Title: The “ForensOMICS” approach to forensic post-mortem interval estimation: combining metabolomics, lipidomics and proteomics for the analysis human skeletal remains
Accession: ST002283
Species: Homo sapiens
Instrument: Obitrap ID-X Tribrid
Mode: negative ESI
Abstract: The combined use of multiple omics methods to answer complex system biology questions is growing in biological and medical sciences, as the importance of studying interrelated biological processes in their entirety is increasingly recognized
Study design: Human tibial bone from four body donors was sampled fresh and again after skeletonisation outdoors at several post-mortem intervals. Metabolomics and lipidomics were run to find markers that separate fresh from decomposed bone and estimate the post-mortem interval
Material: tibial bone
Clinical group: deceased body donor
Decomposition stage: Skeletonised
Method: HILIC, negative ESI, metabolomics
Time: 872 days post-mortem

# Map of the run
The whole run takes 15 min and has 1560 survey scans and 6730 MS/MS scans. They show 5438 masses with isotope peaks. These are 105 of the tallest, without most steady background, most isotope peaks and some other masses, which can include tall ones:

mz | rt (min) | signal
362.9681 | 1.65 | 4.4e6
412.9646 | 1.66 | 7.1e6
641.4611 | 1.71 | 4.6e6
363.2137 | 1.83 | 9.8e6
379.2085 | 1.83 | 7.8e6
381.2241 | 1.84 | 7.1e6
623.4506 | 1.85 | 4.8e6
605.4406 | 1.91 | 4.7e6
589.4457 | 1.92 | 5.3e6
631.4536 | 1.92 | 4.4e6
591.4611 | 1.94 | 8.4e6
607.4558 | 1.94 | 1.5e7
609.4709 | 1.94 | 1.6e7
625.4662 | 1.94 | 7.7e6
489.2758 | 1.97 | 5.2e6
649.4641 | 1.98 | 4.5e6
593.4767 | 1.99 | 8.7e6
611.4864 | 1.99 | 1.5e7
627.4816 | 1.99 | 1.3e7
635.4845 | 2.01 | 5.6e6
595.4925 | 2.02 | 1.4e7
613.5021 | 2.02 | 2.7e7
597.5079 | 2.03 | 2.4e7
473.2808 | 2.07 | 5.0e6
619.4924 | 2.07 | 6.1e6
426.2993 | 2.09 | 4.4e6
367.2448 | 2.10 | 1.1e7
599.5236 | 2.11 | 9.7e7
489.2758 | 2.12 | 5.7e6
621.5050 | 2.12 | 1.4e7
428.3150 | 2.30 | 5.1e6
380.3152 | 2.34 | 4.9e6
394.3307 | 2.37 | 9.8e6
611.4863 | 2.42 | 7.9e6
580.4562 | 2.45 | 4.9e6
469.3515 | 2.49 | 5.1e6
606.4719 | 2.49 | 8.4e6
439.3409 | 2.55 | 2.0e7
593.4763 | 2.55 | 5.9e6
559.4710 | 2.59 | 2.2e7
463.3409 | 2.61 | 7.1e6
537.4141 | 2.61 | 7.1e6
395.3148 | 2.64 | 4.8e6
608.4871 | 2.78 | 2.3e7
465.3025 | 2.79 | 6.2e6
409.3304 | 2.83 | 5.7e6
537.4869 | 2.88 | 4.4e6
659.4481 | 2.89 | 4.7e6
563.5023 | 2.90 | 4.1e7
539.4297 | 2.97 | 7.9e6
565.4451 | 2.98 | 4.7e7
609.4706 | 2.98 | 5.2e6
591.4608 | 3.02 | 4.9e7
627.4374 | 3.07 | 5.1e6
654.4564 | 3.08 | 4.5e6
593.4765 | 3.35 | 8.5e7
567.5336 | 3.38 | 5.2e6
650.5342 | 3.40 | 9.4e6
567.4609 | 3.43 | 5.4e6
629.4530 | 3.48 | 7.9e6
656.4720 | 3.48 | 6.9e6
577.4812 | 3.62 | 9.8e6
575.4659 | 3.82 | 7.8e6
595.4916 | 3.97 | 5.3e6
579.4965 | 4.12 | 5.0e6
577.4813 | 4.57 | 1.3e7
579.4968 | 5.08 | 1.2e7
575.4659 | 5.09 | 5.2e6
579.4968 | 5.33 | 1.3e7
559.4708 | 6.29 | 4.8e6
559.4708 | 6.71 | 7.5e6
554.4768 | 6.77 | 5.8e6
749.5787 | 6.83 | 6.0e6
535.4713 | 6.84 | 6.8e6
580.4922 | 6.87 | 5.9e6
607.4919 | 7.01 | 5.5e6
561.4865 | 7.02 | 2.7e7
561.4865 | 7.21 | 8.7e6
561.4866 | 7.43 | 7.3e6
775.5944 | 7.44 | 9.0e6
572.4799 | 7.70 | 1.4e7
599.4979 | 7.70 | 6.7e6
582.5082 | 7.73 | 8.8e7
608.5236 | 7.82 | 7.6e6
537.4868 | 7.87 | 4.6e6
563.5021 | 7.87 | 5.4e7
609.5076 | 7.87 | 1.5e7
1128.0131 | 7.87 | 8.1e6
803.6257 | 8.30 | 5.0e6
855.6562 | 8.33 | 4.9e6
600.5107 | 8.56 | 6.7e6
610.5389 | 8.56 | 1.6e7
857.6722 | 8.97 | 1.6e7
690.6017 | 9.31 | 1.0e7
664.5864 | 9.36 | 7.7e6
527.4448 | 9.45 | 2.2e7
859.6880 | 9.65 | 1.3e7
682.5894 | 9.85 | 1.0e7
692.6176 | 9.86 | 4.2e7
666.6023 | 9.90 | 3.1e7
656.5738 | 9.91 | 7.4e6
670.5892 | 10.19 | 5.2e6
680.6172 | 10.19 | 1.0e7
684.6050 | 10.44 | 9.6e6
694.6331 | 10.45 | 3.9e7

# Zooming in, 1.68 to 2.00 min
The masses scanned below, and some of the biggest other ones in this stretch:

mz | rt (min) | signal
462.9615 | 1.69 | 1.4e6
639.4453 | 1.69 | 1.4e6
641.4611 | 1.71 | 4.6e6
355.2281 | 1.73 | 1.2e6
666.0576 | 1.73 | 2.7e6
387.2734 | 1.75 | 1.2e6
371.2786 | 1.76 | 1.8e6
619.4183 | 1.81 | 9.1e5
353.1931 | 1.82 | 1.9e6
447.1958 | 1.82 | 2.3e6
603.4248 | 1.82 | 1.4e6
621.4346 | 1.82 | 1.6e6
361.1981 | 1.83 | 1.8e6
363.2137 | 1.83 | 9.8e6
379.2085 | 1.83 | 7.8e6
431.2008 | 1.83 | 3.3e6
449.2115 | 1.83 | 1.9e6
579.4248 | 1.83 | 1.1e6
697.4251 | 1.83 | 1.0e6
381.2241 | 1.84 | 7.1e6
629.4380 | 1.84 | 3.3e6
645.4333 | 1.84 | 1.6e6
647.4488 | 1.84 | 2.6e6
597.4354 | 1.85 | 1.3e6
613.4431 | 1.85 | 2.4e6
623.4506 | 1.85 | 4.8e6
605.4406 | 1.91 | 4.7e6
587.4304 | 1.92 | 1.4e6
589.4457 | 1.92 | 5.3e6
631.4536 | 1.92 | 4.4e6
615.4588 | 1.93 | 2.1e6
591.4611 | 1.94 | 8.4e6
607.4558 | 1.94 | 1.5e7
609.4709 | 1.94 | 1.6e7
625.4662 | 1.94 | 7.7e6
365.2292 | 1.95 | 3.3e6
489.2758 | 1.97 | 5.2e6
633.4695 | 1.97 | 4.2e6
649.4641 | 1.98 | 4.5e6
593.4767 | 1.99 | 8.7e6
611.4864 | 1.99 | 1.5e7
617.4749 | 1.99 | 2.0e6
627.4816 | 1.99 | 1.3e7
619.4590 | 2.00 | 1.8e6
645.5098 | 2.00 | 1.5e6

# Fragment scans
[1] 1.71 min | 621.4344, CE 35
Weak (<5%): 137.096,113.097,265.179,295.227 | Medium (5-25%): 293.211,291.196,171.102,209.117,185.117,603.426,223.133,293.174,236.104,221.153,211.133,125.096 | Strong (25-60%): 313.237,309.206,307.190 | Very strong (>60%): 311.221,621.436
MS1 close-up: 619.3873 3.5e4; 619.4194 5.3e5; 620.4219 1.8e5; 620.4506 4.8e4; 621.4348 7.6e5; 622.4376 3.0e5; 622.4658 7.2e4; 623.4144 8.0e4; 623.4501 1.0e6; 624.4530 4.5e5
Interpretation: Tentative composition C36H61O8-. Estimated probability 0.80.
Assigned peaks:
113.097 C7H13O-
125.096 C8H13O-
137.096 C9H13O-
171.102 C9H15O3-
185.117 C10H17O3-
209.117 C12H17O3-
211.133 C12H19O3-
221.153 C14H21O2-
223.133 C13H19O3-
265.179 C16H25O3-
291.196 C18H27O3-
293.174 C17H25O4-
293.211 C18H29O3-
295.227 C18H31O3-
307.190 C18H27O4-
309.206 C18H29O4-
311.221 C18H31O4-
313.237 C18H33O4-
603.426 C36H59O7-
621.436 C36H61O8- (precursor)

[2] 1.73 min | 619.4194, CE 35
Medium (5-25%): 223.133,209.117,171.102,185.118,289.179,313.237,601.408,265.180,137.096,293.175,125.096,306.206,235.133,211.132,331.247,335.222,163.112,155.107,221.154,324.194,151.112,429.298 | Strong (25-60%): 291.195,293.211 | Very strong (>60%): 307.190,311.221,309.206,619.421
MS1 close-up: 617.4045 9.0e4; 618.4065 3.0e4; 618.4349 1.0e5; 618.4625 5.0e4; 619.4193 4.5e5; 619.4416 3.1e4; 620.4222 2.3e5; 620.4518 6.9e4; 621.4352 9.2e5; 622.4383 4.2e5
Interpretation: Tentative composition C36H59O8-. Estimated probability 0.83.
Assigned peaks:
125.096 C8H13O-
137.096 C9H13O-
151.112 C10H15O-
155.107 C9H15O2-
163.112 C11H15O-
171.102 C9H15O3-
185.118 C10H17O3-
209.117 C12H17O3-
211.132 C12H19O3-
221.154 C14H21O2-
223.133 C13H19O3-
235.133 C14H19O3-
265.180 C16H25O3-
289.179 C18H25O3-
291.195 C18H27O3-
293.175 C17H25O4-
293.211 C18H29O3-
307.190 C18H27O4-
309.206 C18H29O4-
311.221 C18H31O4-
313.237 C18H33O4-
331.247 C18H35O5-
335.222 C20H31O4-
429.298 C27H41O4-
601.408 C36H57O7-
619.421 C36H59O8- (precursor)

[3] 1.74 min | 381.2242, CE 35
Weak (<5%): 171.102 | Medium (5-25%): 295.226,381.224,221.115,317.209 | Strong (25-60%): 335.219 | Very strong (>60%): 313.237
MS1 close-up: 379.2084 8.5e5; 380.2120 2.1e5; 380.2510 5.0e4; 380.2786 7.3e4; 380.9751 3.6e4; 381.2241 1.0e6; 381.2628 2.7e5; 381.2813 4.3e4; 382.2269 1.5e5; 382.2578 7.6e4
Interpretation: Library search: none. Formula: undetermined. Mass differences fit CH2O2 to 335.219.

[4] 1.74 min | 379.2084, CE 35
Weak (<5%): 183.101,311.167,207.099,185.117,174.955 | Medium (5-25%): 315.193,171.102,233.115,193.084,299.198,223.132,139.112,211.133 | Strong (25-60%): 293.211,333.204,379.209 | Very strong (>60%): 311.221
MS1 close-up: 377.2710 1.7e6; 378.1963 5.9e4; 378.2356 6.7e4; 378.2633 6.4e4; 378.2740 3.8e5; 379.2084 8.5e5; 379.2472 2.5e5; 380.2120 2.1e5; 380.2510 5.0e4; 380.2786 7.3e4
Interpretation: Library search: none. Formula: undetermined. Mass differences fit CH2O2 to 333.204, CH2O2 + H2O to 315.193.

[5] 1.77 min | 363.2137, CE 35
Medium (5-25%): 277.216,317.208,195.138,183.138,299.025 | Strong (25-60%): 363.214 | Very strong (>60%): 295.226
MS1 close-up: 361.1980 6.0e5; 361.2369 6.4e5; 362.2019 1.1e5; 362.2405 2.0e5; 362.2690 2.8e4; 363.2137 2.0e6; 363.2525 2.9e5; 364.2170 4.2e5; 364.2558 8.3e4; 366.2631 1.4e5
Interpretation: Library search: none. Candidate ion formulas, none certain: C21H31O5- 0.40. Mass differences fit CH2O2 to 317.208.

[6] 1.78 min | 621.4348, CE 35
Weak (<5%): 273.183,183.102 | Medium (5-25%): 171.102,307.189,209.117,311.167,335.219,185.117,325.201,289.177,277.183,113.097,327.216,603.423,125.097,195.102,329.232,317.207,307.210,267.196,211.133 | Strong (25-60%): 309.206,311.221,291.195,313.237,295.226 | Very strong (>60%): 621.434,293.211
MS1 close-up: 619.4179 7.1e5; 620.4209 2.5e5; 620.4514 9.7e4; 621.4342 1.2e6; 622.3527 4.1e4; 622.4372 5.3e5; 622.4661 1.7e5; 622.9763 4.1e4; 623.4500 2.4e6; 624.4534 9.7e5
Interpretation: Tentative composition C36H61O8-. Estimated probability 0.80.
Assigned peaks:
113.097 C7H13O-
125.097 C8H13O-
171.102 C9H15O3-
183.102 C10H15O3-
185.117 C10H17O3-
195.102 C11H15O3-
209.117 C12H17O3-
211.133 C12H19O3-
267.196 C16H27O3-
273.183 C18H25O2-
289.177 C18H25O3-
291.195 C18H27O3-
293.211 C18H29O3-
295.226 C18H31O3-
307.189 C18H27O4-
307.210 C15H31O6-
309.206 C18H29O4-
311.167 C13H27O8-
311.221 C18H31O4-
313.237 C18H33O4-
325.201 C18H29O5-
327.216 C18H31O5-
329.232 C18H33O5-
335.219 C20H31O4-
603.423 C36H59O7-
621.434 C36H61O8- (precursor)

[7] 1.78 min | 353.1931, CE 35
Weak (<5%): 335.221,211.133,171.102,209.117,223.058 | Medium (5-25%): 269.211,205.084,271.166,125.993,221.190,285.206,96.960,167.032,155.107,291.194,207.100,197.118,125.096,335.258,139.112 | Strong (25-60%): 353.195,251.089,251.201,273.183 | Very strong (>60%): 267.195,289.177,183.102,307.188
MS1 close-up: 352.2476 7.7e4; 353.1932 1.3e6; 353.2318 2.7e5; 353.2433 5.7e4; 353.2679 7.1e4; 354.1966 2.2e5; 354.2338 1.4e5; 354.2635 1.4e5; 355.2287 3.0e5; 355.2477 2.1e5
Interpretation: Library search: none. Formula: undetermined. Mass differences fit CH2O2 to 307.188, CH2O2 + H2O to 289.177.

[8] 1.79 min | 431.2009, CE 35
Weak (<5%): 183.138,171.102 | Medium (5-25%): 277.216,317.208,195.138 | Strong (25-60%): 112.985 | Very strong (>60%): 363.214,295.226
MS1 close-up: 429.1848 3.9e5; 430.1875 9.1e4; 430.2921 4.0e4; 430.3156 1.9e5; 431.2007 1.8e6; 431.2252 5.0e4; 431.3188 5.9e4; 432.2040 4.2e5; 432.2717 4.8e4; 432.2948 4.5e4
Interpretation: Likely magnesium adduct ion: MgC15H36N2O8Cl-. Estimated probability 0.53.

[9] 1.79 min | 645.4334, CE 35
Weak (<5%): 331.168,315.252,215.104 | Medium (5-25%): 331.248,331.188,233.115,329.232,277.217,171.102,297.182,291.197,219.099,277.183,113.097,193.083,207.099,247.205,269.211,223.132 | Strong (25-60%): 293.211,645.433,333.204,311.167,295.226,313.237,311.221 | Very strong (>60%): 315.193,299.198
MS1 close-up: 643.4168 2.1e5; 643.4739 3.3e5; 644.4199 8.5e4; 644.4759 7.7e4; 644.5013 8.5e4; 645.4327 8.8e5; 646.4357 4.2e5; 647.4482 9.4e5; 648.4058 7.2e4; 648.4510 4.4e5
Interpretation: Tentative composition C36H62NaO8-. This ion alone may not settle the call. Estimated probability 0.82.
Assigned peaks:
113.097 C7H13O-
171.102 C9H15O3-
193.083 C9H14NaO3-
207.099 C10H16NaO3-
215.104 C12H16NaO2-
219.099 C11H16NaO3-
233.115 C12H18NaO3-
277.217 C18H29O2-
291.197 C18H27O3-
311.167 C13H27O8-
315.252 C18H35O4-
331.248 C18H35O5-
645.433 C36H62NaO8- (precursor)

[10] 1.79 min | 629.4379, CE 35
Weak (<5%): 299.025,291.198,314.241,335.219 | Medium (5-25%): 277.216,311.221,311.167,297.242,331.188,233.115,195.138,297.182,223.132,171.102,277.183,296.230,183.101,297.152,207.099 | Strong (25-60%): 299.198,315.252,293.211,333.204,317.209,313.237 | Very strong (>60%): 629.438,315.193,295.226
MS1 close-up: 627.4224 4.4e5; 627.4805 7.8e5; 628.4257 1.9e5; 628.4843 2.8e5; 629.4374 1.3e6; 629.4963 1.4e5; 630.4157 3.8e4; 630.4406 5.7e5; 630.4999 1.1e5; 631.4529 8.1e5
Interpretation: C36H62NaO7-; most likely C36H64O7 as [M+Na-2H]-. No structure assigned. This ion alone may not settle the call. Estimated probability 0.84.
Assigned peaks:
171.102 C9H15O3-
183.101 C10H15O3-
195.138 C12H19O2-
207.099 C10H16NaO3-
233.115 C12H18NaO3-
291.198 C18H27O3-
315.252 C18H35O4-
629.438 C36H62NaO7- (precursor)

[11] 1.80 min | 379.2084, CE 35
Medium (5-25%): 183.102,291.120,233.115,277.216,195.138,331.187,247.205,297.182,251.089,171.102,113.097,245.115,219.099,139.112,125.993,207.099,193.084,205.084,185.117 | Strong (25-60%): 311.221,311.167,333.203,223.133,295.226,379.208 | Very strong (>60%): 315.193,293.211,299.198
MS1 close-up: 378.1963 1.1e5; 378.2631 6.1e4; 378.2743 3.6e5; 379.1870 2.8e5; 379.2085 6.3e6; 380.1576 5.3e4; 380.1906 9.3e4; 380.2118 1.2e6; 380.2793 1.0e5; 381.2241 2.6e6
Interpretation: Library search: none. Candidate ion formulas, none certain: C21H31O6- 0.29. Mass differences fit CH2O2 to 333.203, CH2O2 + H2O to 315.193.

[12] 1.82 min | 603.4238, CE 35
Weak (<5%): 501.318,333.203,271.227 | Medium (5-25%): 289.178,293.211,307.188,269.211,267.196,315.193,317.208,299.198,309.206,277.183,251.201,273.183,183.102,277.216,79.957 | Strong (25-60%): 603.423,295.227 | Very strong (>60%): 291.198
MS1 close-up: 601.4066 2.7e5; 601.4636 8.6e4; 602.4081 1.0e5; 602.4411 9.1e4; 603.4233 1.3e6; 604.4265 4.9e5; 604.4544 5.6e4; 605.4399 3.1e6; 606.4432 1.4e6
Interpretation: Tentative composition C36H59O7-. This ion alone may not settle the call. Estimated probability 0.77.
Assigned peaks:
183.102 C10H15O3-
251.201 C16H27O2-
267.196 C16H27O3-
269.211 C16H29O3-
271.227 C16H31O3-
273.183 C18H25O2-
277.216 C18H29O2-
289.178 C18H25O3-
293.211 C18H29O3-
295.227 C18H31O3-
299.198 C20H27O2-
307.188 C18H27O4-
309.206 C18H29O4-
315.193 C20H27O3-
317.208 C20H29O3-
333.203 C20H29O4-
501.318 C30H45O6-
603.423 C36H59O7- (precursor)

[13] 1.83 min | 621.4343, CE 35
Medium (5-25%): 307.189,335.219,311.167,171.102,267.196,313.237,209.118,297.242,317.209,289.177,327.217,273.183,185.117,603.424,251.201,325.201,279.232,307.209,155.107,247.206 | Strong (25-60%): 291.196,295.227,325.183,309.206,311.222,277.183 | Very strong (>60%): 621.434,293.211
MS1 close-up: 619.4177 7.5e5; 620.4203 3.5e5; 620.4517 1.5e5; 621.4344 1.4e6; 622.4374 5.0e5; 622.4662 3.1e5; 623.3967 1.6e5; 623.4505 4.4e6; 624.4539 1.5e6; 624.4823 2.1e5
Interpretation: C36H61O8-; most likely C36H62O8 as [M-H]-. No structure assigned. Estimated probability 0.80.
Assigned peaks:
155.107 C9H15O2-
171.102 C9H15O3-
185.117 C10H17O3-
209.118 C12H17O3-
247.206 C17H27O-
251.201 C16H27O2-
267.196 C16H27O3-
273.183 C18H25O2-
279.232 C18H31O2-
289.177 C18H25O3-
291.196 C18H27O3-
293.211 C18H29O3-
295.227 C18H31O3-
297.242 C18H33O3-
307.189 C18H27O4-
307.209 C15H31O6-
309.206 C18H29O4-
311.167 C13H27O8-
311.222 C18H31O4-
313.237 C18H33O4-
317.209 C20H29O3-
325.201 C18H29O5-
327.217 C18H31O5-
335.219 C20H31O4-
603.424 C36H59O7-
621.434 C36H61O8- (precursor)

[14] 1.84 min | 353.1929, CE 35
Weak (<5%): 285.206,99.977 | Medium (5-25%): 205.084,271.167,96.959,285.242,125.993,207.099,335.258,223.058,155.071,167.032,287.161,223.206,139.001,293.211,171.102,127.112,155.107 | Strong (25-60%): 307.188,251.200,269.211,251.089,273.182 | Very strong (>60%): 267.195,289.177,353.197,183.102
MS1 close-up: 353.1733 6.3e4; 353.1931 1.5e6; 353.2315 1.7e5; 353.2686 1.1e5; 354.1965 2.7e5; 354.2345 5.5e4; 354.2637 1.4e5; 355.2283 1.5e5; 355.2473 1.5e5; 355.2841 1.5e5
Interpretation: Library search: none. Formula: undetermined. Mass differences fit CH2O2 to 307.188, CH2O2 + H2O to 289.177.

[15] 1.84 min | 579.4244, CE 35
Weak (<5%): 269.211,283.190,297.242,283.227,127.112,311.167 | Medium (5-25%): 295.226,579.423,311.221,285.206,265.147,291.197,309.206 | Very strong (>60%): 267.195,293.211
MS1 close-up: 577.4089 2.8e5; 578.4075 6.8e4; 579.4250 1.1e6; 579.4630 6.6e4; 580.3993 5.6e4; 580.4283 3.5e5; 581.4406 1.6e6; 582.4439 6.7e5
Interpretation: Tentative composition C34H59O7-. Estimated probability 0.57.
Assigned peaks:
127.112 C8H15O-
267.195 C16H27O3-
269.211 C16H29O3-
283.190 C16H27O4-
283.227 C17H31O3-
285.206 C16H29O4-
291.197 C18H27O3-
293.211 C18H29O3-
295.226 C18H31O3-
297.242 C18H33O3-
309.206 C18H29O4-
311.167 C20H23O3-
311.221 C18H31O4-
579.423 C34H59O7- (precursor)

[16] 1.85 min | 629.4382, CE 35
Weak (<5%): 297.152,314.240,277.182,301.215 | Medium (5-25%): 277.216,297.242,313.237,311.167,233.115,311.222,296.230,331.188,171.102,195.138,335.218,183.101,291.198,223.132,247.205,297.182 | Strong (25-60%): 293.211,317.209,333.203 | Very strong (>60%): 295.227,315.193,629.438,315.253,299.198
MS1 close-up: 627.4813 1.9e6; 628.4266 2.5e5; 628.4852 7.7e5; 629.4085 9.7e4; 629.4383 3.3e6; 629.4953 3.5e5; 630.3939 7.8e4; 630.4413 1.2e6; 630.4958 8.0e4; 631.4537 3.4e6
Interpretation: C36H62NaO7-; most likely C36H64O7 as [M+Na-2H]-. No structure assigned. This ion alone may not settle the call. Estimated probability 0.84.
Assigned peaks:
171.102 C9H15O3-
183.101 C10H15O3-
195.138 C12H19O2-
233.115 C12H18NaO3-
277.182 C17H25O3-
291.198 C18H27O3-
315.253 C18H35O4-
629.438 C36H62NaO7- (precursor)

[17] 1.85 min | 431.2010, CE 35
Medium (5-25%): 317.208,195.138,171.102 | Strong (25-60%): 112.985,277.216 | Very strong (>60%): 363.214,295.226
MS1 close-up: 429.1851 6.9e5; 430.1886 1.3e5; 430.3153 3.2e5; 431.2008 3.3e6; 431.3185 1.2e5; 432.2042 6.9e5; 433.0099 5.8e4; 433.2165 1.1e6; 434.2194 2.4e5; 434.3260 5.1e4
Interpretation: Likely magnesium adduct ion: MgC15H36N2O8Cl-. Estimated probability 0.53.

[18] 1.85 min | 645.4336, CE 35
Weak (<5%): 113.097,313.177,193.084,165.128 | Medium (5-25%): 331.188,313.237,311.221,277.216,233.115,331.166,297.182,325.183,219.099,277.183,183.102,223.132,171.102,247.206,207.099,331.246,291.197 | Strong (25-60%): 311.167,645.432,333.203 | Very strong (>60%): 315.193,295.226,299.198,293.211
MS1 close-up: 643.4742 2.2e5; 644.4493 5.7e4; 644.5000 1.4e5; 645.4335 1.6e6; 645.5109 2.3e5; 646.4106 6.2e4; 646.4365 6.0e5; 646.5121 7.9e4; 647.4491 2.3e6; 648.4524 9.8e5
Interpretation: Tentative composition C36H62NaO8-. This ion alone may not settle the call. Estimated probability 0.82.
Assigned peaks:
113.097 C7H13O-
165.128 C11H17O-
171.102 C9H15O3-
183.102 C10H15O3-
193.084 C9H14NaO3-
207.099 C10H16NaO3-
219.099 C11H16NaO3-
233.115 C12H18NaO3-
291.197 C18H27O3-
311.167 C13H27O8-
325.183 C14H29O8-
331.246 C18H35O5-
645.432 C36H62NaO8- (precursor)

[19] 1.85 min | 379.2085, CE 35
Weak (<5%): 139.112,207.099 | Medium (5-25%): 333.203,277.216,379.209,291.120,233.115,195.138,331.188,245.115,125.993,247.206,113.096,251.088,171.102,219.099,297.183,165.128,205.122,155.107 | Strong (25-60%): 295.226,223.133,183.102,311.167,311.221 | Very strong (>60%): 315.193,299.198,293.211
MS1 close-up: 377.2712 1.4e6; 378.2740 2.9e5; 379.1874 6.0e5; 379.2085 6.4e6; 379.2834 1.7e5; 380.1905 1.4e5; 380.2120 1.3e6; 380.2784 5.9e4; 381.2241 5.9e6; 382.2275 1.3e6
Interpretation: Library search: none. Formula: undetermined. Mass differences fit CH2O2 to 333.203, CH2O2 + H2O to 315.193.

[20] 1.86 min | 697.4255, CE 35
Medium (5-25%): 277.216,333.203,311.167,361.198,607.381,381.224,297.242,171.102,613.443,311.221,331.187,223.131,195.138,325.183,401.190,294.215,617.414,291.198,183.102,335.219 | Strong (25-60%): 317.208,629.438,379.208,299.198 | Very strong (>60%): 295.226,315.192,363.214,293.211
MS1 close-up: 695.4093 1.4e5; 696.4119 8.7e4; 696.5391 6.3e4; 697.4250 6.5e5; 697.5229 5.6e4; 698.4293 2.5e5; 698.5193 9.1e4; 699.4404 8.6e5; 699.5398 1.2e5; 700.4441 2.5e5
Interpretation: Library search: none. Candidate ion formulas, none certain: C34H66O12P- 0.47.

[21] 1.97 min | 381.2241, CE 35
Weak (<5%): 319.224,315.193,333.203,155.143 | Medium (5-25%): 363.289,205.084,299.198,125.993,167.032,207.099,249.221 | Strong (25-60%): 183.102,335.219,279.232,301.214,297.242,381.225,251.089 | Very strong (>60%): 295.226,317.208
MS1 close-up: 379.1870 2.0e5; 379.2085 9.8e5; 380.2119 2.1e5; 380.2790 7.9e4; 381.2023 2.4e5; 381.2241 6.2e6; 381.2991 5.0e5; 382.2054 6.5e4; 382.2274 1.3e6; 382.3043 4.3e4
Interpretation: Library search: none. Formula: undetermined. Mass differences fit CH2O2 to 335.219, CH2O2 + H2O to 317.208.

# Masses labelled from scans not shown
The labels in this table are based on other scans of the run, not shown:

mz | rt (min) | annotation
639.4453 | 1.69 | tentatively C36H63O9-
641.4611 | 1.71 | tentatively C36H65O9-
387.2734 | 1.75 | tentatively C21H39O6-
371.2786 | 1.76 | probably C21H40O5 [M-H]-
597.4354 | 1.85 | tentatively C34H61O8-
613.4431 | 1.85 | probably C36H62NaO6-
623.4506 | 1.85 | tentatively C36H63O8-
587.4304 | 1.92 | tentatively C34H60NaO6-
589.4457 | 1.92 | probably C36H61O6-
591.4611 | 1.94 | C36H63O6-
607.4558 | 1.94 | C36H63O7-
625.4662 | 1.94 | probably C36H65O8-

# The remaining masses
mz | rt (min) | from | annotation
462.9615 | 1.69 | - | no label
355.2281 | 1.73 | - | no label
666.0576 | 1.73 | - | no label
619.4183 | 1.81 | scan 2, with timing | tentatively C36H59O8-, though it may just be [M+Na-2H]- of the molecule that gives 597.4354 (tentatively C34H62O8)
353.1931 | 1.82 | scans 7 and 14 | no label
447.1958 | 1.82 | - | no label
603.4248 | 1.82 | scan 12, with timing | probably [M-H-H2O]- of the molecule that gives 621.4346 (C36H62O8)
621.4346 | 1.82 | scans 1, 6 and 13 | probably C36H62O8 [M-H]-
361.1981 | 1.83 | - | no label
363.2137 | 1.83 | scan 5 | no label
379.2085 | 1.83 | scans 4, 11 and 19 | no label
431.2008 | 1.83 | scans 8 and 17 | probably a magnesium adduct ion
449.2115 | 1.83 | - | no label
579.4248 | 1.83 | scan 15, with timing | probably [M-H-H2O]- of the molecule that gives 597.4354 (tentatively C34H62O8)
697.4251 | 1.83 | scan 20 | no label
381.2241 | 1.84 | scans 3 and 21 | no label
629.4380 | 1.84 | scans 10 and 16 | probably C36H64O7 [M+Na-2H]-
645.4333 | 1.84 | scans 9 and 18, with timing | probably [M+Na-2H]- of the molecule that gives 623.4506 (tentatively C36H64O8)
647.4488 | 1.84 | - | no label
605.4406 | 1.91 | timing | probably [M-H-H2O]- of the molecule that gives 623.4506 (tentatively C36H64O8)
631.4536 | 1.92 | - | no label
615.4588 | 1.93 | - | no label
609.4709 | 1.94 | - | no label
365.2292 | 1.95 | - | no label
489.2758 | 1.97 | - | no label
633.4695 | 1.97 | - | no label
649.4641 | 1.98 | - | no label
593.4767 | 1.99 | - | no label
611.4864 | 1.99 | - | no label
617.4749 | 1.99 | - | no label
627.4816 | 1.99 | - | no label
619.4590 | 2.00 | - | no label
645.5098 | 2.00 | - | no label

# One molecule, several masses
- At 1.82 min, 2 masses probably come from one molecule, C36H62O8: 621.4346 [M-H]- and 603.4248 [M-H-H2O]-.
- At 1.85 min, 3 masses probably come from one molecule, C36H64O8: 623.4506 [M-H]-, 645.4333 [M+Na-2H]- and 605.4406 [M-H-H2O]-.
- At 1.85 min, 2 masses probably come from one molecule, C34H62O8: 597.4354 [M-H]- and 579.4248 [M-H-H2O]-.